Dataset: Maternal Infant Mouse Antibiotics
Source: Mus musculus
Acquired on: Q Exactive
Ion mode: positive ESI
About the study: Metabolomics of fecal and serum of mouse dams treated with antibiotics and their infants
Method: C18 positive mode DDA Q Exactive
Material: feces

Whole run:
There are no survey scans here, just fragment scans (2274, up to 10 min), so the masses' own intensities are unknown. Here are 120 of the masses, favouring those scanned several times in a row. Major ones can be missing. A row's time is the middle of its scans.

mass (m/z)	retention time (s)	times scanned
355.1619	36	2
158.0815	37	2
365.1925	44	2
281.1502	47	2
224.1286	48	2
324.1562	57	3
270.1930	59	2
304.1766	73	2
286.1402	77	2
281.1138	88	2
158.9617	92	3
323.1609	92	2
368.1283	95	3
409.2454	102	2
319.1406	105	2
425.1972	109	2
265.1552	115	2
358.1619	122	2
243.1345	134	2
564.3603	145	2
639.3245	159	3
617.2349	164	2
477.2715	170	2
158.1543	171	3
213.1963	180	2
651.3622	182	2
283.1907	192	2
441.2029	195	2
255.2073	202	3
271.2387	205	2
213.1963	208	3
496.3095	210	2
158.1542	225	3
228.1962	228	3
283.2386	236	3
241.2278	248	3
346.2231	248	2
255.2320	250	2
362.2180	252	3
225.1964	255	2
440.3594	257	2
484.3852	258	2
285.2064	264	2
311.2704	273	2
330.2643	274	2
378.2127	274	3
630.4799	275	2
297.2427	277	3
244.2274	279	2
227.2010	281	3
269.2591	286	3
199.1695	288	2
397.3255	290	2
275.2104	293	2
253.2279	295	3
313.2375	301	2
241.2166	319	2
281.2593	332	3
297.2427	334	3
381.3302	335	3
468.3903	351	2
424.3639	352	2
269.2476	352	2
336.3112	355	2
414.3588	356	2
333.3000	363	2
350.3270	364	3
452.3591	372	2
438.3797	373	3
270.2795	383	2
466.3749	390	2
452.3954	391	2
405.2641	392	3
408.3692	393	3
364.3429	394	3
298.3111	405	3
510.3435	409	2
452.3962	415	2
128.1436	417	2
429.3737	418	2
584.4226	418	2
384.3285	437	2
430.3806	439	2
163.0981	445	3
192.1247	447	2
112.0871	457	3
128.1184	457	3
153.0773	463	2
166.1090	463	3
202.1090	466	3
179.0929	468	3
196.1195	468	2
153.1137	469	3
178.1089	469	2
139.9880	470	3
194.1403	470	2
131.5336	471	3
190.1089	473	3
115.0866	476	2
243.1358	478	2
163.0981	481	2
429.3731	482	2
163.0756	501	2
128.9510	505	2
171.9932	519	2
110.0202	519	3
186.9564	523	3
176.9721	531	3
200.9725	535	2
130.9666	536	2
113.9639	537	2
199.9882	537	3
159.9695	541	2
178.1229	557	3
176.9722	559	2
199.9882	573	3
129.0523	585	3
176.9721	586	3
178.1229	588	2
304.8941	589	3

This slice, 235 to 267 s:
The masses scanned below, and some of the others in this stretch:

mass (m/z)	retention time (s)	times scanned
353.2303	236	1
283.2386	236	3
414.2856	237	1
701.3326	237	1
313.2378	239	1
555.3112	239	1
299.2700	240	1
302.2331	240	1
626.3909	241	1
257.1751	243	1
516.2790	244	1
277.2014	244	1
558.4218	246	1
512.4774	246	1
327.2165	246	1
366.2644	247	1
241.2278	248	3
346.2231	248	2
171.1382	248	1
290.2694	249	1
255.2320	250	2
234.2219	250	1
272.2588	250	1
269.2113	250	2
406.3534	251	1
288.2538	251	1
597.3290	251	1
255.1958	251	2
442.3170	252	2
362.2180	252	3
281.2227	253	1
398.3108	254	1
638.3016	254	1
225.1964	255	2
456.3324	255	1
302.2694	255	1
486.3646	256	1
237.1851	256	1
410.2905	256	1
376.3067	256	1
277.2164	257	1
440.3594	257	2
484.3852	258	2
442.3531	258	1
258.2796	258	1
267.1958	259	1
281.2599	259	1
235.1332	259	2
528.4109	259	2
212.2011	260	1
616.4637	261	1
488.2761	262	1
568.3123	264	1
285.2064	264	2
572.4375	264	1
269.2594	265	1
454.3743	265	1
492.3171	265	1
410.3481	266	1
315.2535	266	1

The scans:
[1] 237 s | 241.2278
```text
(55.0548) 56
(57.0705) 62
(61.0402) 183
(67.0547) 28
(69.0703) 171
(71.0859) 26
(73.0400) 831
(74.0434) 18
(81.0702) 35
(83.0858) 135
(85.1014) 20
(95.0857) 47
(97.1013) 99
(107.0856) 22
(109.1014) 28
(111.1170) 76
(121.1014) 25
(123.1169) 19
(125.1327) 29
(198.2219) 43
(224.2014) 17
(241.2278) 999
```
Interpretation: Fragment formulas: 73.0400 C2H5N2O+, 69.0703 C5H9+. The ion is C14H29N2O+. (p = 0.97)

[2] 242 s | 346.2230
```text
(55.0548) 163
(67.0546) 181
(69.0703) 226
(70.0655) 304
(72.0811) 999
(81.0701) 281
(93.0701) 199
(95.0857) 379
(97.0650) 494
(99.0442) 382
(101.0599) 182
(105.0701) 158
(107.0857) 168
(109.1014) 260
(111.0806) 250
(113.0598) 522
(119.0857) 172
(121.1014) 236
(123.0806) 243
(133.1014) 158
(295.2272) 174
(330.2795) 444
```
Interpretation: Peaks explained: 113.0598 C6H9O2+, 99.0442 C5H7O2+, 97.0650 C6H9O+, 72.0811 C4H10N+. Tentative composition C17H32NO6+. (p = 0.75)

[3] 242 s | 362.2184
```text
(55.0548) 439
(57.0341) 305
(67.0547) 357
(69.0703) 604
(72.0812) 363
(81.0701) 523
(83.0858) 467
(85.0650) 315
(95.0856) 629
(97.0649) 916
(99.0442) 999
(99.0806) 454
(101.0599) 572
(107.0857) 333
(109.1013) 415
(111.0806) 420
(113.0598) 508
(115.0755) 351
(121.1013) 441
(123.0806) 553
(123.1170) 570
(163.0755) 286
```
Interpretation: Fragments: 123.1170 C9H15+, 101.0599 C5H9O2+, 99.0442 C5H7O2+, 97.0649 C6H9O+, 95.0856 C7H11+, 69.0703 C5H9+. The ion is C17H32NO7+. (p = 0.96)

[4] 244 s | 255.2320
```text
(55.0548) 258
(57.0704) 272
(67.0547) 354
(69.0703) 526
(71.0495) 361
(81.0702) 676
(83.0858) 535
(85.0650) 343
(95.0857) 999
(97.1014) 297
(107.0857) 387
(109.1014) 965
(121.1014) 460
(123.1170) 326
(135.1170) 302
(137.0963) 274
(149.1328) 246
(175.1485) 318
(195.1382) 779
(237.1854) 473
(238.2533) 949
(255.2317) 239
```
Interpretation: Fragment formulas: 109.1014 C8H13+, 95.0857 C7H11+. The ion is C16H31O2+. (p = 1.00)

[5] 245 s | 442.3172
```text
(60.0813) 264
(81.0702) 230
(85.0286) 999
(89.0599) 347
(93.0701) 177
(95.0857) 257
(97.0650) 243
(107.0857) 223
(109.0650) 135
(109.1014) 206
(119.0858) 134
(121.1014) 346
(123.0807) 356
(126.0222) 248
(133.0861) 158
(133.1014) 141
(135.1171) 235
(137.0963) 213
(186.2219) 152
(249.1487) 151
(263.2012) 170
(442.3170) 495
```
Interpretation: Peaks explained: 123.0807 C8H11O+, 121.1014 C9H13+, 97.0650 C6H9O+, 95.0857 C7H11+, 85.0286 C4H5O2+, 60.0813 C3H10N+. CAR 17:2;O2, C24H43NO6, [M+H]+; acylcarnitine by its class-specific fragments.

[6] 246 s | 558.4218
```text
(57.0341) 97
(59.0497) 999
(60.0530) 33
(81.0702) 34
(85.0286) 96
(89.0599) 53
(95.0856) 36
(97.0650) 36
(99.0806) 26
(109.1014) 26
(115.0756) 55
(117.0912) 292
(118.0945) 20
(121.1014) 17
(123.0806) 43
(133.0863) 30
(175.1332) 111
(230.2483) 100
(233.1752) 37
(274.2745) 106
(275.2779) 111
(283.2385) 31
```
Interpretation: Fragments: 175.1332 C9H19O3+, 117.0912 C6H13O2+, 59.0497 C3H7O+. Likely PPG (9), CC(O)COC(C)COC(C)COC(C)COC(C)COC(C)COC(C)COC(C)COC(C)CO (C27H56O10, [M+NH4]+). (p = 0.78). Class: Organooxygen compounds.
Candidates for C27H56O10 [M+NH4]+, with the chance of each:
- 0.78 PPG (9), CC(O)COC(C)COC(C)COC(C)COC(C)COC(C)COC(C)COC(C)COC(C)CO
- 0.22 something else

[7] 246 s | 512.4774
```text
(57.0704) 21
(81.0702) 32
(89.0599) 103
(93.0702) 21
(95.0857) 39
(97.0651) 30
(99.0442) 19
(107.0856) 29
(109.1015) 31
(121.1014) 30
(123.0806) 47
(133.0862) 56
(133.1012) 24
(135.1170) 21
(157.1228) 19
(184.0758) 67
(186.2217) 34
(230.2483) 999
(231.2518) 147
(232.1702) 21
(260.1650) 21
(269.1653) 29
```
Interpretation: By mass alone: 133.0862 C6H13O3+, 89.0599 C4H9O2+.

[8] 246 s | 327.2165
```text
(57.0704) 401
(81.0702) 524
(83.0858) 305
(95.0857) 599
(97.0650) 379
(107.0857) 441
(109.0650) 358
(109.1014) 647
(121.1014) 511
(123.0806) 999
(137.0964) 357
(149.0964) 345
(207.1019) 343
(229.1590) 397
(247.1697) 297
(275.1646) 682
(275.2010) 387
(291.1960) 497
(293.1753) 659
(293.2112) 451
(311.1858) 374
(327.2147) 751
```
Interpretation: Losses from the precursor: 2 H2O to 291.1960. Ranked ion formulas (unconfirmed): C18H31O5+, score 0.62. Under C18H31O5+: assigned product ions: 293.1753 C17H25O4+, 275.1646 C17H23O3+, 123.0806 C8H11O+, 109.1014 C8H13+, 95.0857 C7H11+, 81.0702 C6H9+. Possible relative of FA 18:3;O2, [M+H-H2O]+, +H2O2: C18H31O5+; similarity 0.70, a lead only.

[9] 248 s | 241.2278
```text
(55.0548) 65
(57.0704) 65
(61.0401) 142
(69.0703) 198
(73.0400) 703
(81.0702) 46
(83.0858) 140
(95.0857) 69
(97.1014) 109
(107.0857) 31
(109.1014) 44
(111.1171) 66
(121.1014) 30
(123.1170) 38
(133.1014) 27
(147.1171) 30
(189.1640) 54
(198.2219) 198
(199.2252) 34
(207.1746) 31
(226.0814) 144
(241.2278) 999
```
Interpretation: The ion is C14H29N2O+. (p = 0.98)

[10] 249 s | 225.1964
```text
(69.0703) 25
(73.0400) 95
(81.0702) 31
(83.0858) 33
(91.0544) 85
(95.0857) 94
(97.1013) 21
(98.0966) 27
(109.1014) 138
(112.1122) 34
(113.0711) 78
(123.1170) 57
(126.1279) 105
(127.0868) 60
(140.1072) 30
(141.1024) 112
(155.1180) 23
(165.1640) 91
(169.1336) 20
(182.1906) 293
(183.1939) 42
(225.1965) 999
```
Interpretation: Assigned ions: 182.1906 C12H24N+, 109.1014 C8H13+. Ion C13H25N2O+, likely [M+H]+ of C13H24N2O; structure open. (p = 0.92)

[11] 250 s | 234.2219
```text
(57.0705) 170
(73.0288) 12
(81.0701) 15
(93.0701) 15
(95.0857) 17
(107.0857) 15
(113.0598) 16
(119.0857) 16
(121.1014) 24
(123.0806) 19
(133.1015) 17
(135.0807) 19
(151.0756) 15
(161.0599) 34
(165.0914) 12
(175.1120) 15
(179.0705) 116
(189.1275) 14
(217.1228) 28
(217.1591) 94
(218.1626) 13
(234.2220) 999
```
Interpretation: The ion is C16H28N+.

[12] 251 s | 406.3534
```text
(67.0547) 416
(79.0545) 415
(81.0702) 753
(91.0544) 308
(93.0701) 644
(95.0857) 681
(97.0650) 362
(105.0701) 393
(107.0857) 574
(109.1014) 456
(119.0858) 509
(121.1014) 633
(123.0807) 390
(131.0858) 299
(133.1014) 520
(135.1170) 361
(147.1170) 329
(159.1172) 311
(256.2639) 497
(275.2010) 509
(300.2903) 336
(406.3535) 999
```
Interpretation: Tentative composition C22H48NO5+. The call may need more than this one scan. (p = 0.68).
Candidates for C22H47NO5 [M+H]+, with the chance of each:
- 0.39 CCCCCCCCCCCCN(CCOCCO)CCOCCOCCO
- 0.61 something else

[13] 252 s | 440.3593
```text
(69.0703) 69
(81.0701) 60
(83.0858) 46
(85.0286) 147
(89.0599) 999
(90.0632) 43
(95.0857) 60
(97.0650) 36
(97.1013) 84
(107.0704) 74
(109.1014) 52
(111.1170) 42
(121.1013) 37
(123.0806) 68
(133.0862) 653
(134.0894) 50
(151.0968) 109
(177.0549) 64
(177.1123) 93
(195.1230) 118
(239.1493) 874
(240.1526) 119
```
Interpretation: Peaks explained: 239.1493 C10H23O6+, 133.0862 C6H13O3+, 89.0599 C4H9O2+, 85.0286 C4H5O2+. Ion C22H50NO7+, likely [M+NH4]+ of C22H46O7; structure open. (p = 0.92).
Candidates for C22H46O7 [M+NH4]+, with the chance of each:
- 0.21 OCCCCCCCCCCCCOCCOCCOCCOCCOCCO
- 0.05 CCCCCCCCCCC(O)COCCOCCOCCOCCOCCO
- 0.74 something else

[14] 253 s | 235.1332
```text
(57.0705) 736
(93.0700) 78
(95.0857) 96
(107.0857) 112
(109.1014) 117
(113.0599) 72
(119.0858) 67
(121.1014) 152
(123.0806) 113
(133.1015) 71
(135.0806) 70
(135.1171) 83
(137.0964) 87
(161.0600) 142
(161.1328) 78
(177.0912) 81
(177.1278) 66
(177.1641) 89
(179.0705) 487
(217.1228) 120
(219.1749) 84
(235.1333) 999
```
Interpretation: Assigned product ions: 179.0705 C10H11O3+, 57.0705 C4H9+. The ion is C14H19O3+. (p = 1.00)

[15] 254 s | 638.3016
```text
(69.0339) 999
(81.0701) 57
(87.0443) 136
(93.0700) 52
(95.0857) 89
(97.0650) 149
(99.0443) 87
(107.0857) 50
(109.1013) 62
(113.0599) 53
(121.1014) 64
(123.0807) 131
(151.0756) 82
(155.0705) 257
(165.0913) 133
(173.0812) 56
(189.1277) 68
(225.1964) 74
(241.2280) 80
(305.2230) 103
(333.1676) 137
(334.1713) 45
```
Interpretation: By mass alone: 165.0913 C10H13O2+, 155.0705 C8H11O3+, 97.0650 C6H9O+, 87.0443 C4H7O2+, 69.0339 C4H5O+.

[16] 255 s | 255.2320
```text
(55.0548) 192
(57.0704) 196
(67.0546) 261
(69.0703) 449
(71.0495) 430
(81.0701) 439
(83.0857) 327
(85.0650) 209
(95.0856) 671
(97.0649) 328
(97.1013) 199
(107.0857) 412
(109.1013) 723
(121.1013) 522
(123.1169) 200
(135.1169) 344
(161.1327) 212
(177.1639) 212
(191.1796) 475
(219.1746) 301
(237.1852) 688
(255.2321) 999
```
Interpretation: Assigned product ions: 121.1013 C9H13+, 109.1013 C8H13+, 95.0856 C7H11+. The ion is C16H31O2+. (p = 1.00)

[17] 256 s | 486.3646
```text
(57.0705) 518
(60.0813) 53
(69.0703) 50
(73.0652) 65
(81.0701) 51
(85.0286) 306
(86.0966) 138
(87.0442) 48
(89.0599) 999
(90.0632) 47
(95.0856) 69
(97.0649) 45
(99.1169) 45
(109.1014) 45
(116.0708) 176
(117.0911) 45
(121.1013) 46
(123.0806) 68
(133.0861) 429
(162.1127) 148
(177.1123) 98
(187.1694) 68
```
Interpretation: Tentative composition C23H52NO9+. The call may need more than this one scan. (p = 0.63)

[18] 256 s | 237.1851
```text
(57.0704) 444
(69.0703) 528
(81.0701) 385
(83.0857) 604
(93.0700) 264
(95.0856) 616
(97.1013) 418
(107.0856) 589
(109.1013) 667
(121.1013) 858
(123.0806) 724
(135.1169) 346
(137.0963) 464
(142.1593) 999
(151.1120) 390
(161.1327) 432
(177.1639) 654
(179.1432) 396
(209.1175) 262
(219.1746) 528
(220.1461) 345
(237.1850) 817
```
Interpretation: Losses from the precursor: H2O to 219.1746, C2H4O2 to 177.1639. Peaks explained: 177.1639 C13H21+, 123.0806 C8H11O+, 121.1013 C9H13+, 109.1013 C8H13+, 95.0856 C7H11+, 83.0857 C6H11+. The ion is C15H25O2+. (p = 1.00)

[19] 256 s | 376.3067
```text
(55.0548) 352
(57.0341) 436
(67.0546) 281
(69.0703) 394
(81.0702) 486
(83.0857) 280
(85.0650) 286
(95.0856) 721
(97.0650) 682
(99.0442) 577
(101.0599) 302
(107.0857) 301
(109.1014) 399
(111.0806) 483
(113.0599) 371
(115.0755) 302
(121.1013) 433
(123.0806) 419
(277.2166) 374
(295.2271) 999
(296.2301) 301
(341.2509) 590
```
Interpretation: Ion C20H42NO5+, likely [M+NH4]+ of C20H38O5; structure open. (p = 0.91)

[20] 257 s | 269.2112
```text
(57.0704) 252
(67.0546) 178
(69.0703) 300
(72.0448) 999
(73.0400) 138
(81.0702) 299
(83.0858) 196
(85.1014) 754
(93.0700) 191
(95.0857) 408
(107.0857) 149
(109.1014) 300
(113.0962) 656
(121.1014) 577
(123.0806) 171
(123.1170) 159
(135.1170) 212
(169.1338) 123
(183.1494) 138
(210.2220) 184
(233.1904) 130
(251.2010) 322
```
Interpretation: Losses from the precursor: H2O to 251.2010, 2 H2O to 233.1904. Tentative composition C16H29O3+. This scan alone may not settle the call. (p = 0.81)

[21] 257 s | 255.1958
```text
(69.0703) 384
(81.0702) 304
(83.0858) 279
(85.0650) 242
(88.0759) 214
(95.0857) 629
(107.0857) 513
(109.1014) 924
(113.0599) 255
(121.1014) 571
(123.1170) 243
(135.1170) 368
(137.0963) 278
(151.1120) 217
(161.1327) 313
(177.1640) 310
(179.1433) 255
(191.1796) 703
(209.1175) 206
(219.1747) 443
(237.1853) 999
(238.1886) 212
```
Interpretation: Peaks explained: 237.1853 C15H25O2+, 191.1796 C14H23+, 121.1014 C9H13+, 109.1014 C8H13+, 107.0857 C8H11+, 95.0857 C7H11+. The ion is C15H27O3+. (p = 1.00)

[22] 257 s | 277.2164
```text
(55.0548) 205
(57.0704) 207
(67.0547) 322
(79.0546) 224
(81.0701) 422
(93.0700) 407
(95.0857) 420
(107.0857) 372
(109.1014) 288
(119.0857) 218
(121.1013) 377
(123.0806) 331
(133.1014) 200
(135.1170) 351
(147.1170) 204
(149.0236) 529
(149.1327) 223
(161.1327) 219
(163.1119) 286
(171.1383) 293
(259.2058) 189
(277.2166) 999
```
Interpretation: Losses from the precursor: H2O to 259.2058. Fragments: 135.1170 C10H15+, 121.1013 C9H13+, 107.0857 C8H11+, 95.0857 C7H11+, 93.0700 C7H9+, 81.0701 C6H9+. The ion is C18H29O2+. (p = 1.00)

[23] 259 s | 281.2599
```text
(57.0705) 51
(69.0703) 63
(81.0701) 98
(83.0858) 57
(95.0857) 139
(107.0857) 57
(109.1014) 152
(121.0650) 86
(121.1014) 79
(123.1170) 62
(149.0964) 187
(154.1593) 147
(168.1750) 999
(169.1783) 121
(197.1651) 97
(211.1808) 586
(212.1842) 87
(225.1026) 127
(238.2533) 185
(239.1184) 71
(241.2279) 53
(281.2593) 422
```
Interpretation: Losses from the precursor: HNCO to 238.2533. By mass alone: 168.1750 C11H22N+, 154.1593 C10H20N+, 109.1014 C8H13+, 95.0857 C7H11+, 81.0701 C6H9+. Ranked ion formulas (unconfirmed): C17H33N2O+, score 0.13.

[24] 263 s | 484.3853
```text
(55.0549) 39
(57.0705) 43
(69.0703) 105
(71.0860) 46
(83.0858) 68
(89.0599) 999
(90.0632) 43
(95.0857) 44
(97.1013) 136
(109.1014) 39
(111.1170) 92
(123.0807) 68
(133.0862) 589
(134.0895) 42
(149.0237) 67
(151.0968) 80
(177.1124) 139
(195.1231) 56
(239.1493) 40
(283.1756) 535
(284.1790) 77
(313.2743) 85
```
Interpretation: Fragment formulas: 283.1756 C12H27O7+, 177.1124 C8H17O4+, 133.0862 C6H13O3+, 97.1013 C7H13+, 89.0599 C4H9O2+, 69.0703 C5H9+. Ion C24H54NO8+, likely [M+NH4]+ of C24H50O8; structure open. (p = 0.94).
Candidates for C24H50O8 [M+NH4]+, with the chance of each:
- 0.26 OCCCCCCCCCCCCOCCOCCOCCOCCOCCOCCO
- 0.06 CCCCCCCCCCC(O)COCCOCCOCCOCCOCCOCCO
- 0.68 something else

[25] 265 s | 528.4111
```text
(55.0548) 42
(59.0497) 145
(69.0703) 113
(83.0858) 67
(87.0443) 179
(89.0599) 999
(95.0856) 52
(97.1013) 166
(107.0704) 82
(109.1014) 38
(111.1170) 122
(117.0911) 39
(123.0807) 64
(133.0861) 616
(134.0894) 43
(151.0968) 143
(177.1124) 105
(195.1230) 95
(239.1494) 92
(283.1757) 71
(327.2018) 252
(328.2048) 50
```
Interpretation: Fragment formulas: 327.2018 C14H31O8+, 133.0861 C6H13O3+, 89.0599 C4H9O2+. Ion C26H58NO9+, likely [M+NH4]+ of C26H54O9; structure open. (p = 0.94).
Candidates for C26H54O9 [M+NH4]+, with the chance of each:
- 0.15 CCCCCCCCCCC(O)COCCOCCOCCOCCOCCOCCOCCO
- 0.05 OCCCCCCCCCCCCOCCOCCOCCOCCOCCOCCOCCO (in silico)
- 0.03 CCCCCCCCCCCC(O)OCCOCCOCCOCCOCCOCCOCCO (in silico)
- 0.77 something else

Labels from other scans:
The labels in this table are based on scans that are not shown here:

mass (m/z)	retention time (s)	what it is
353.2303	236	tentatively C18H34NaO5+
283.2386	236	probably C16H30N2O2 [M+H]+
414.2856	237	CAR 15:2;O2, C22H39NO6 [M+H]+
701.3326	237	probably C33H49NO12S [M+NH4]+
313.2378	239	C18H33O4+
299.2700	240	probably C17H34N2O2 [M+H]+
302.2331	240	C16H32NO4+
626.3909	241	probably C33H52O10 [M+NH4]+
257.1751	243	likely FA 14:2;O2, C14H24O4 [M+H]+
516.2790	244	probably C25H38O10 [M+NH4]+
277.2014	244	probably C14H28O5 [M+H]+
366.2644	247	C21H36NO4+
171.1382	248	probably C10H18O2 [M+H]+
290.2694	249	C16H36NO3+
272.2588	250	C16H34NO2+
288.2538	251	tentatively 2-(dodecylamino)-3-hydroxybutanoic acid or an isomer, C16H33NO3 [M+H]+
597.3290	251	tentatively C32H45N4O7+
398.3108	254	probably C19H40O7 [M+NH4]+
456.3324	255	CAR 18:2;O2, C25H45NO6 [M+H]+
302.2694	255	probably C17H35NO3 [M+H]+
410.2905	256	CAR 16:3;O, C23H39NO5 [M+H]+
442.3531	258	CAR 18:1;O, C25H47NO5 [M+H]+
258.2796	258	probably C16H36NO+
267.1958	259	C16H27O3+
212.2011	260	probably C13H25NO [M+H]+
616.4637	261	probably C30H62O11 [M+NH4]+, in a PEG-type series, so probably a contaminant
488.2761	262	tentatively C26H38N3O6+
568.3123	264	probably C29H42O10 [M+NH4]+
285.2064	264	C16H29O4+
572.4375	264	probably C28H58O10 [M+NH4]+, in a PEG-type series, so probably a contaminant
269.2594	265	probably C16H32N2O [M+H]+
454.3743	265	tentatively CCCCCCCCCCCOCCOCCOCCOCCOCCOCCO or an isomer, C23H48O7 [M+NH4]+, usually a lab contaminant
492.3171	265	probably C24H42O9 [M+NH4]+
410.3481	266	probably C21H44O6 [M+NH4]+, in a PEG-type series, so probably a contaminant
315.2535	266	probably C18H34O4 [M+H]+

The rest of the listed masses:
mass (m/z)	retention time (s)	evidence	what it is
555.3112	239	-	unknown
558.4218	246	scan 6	likely PPG (9), C27H56O10 [M+NH4]+, usually a lab contaminant
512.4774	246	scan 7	unknown
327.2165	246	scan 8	unknown
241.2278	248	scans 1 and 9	C14H29N2O+
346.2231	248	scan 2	tentatively C17H32NO6+
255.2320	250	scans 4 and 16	C16H31O2+
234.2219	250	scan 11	probably C16H28N+
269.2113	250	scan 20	tentatively C16H29O3+
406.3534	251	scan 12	tentatively C22H48NO5+
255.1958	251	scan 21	C15H27O3+
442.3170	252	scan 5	CAR 17:2;O2, C24H43NO6 [M+H]+
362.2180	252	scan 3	C17H32NO7+
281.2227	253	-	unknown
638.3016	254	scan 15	unknown
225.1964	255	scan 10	probably C13H24N2O [M+H]+
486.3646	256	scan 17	tentatively C23H52NO9+
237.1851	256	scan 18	C15H25O2+
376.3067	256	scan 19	probably C20H38O5 [M+NH4]+
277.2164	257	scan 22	C18H29O2+
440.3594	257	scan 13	probably C22H46O7 [M+NH4]+, in a PEG-type series, so probably a contaminant
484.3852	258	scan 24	probably C24H50O8 [M+NH4]+, in a PEG-type series, so probably a contaminant
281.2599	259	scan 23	unknown
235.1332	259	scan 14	C14H19O3+
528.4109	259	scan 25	probably C26H54O9 [M+NH4]+, in a PEG-type series, so probably a contaminant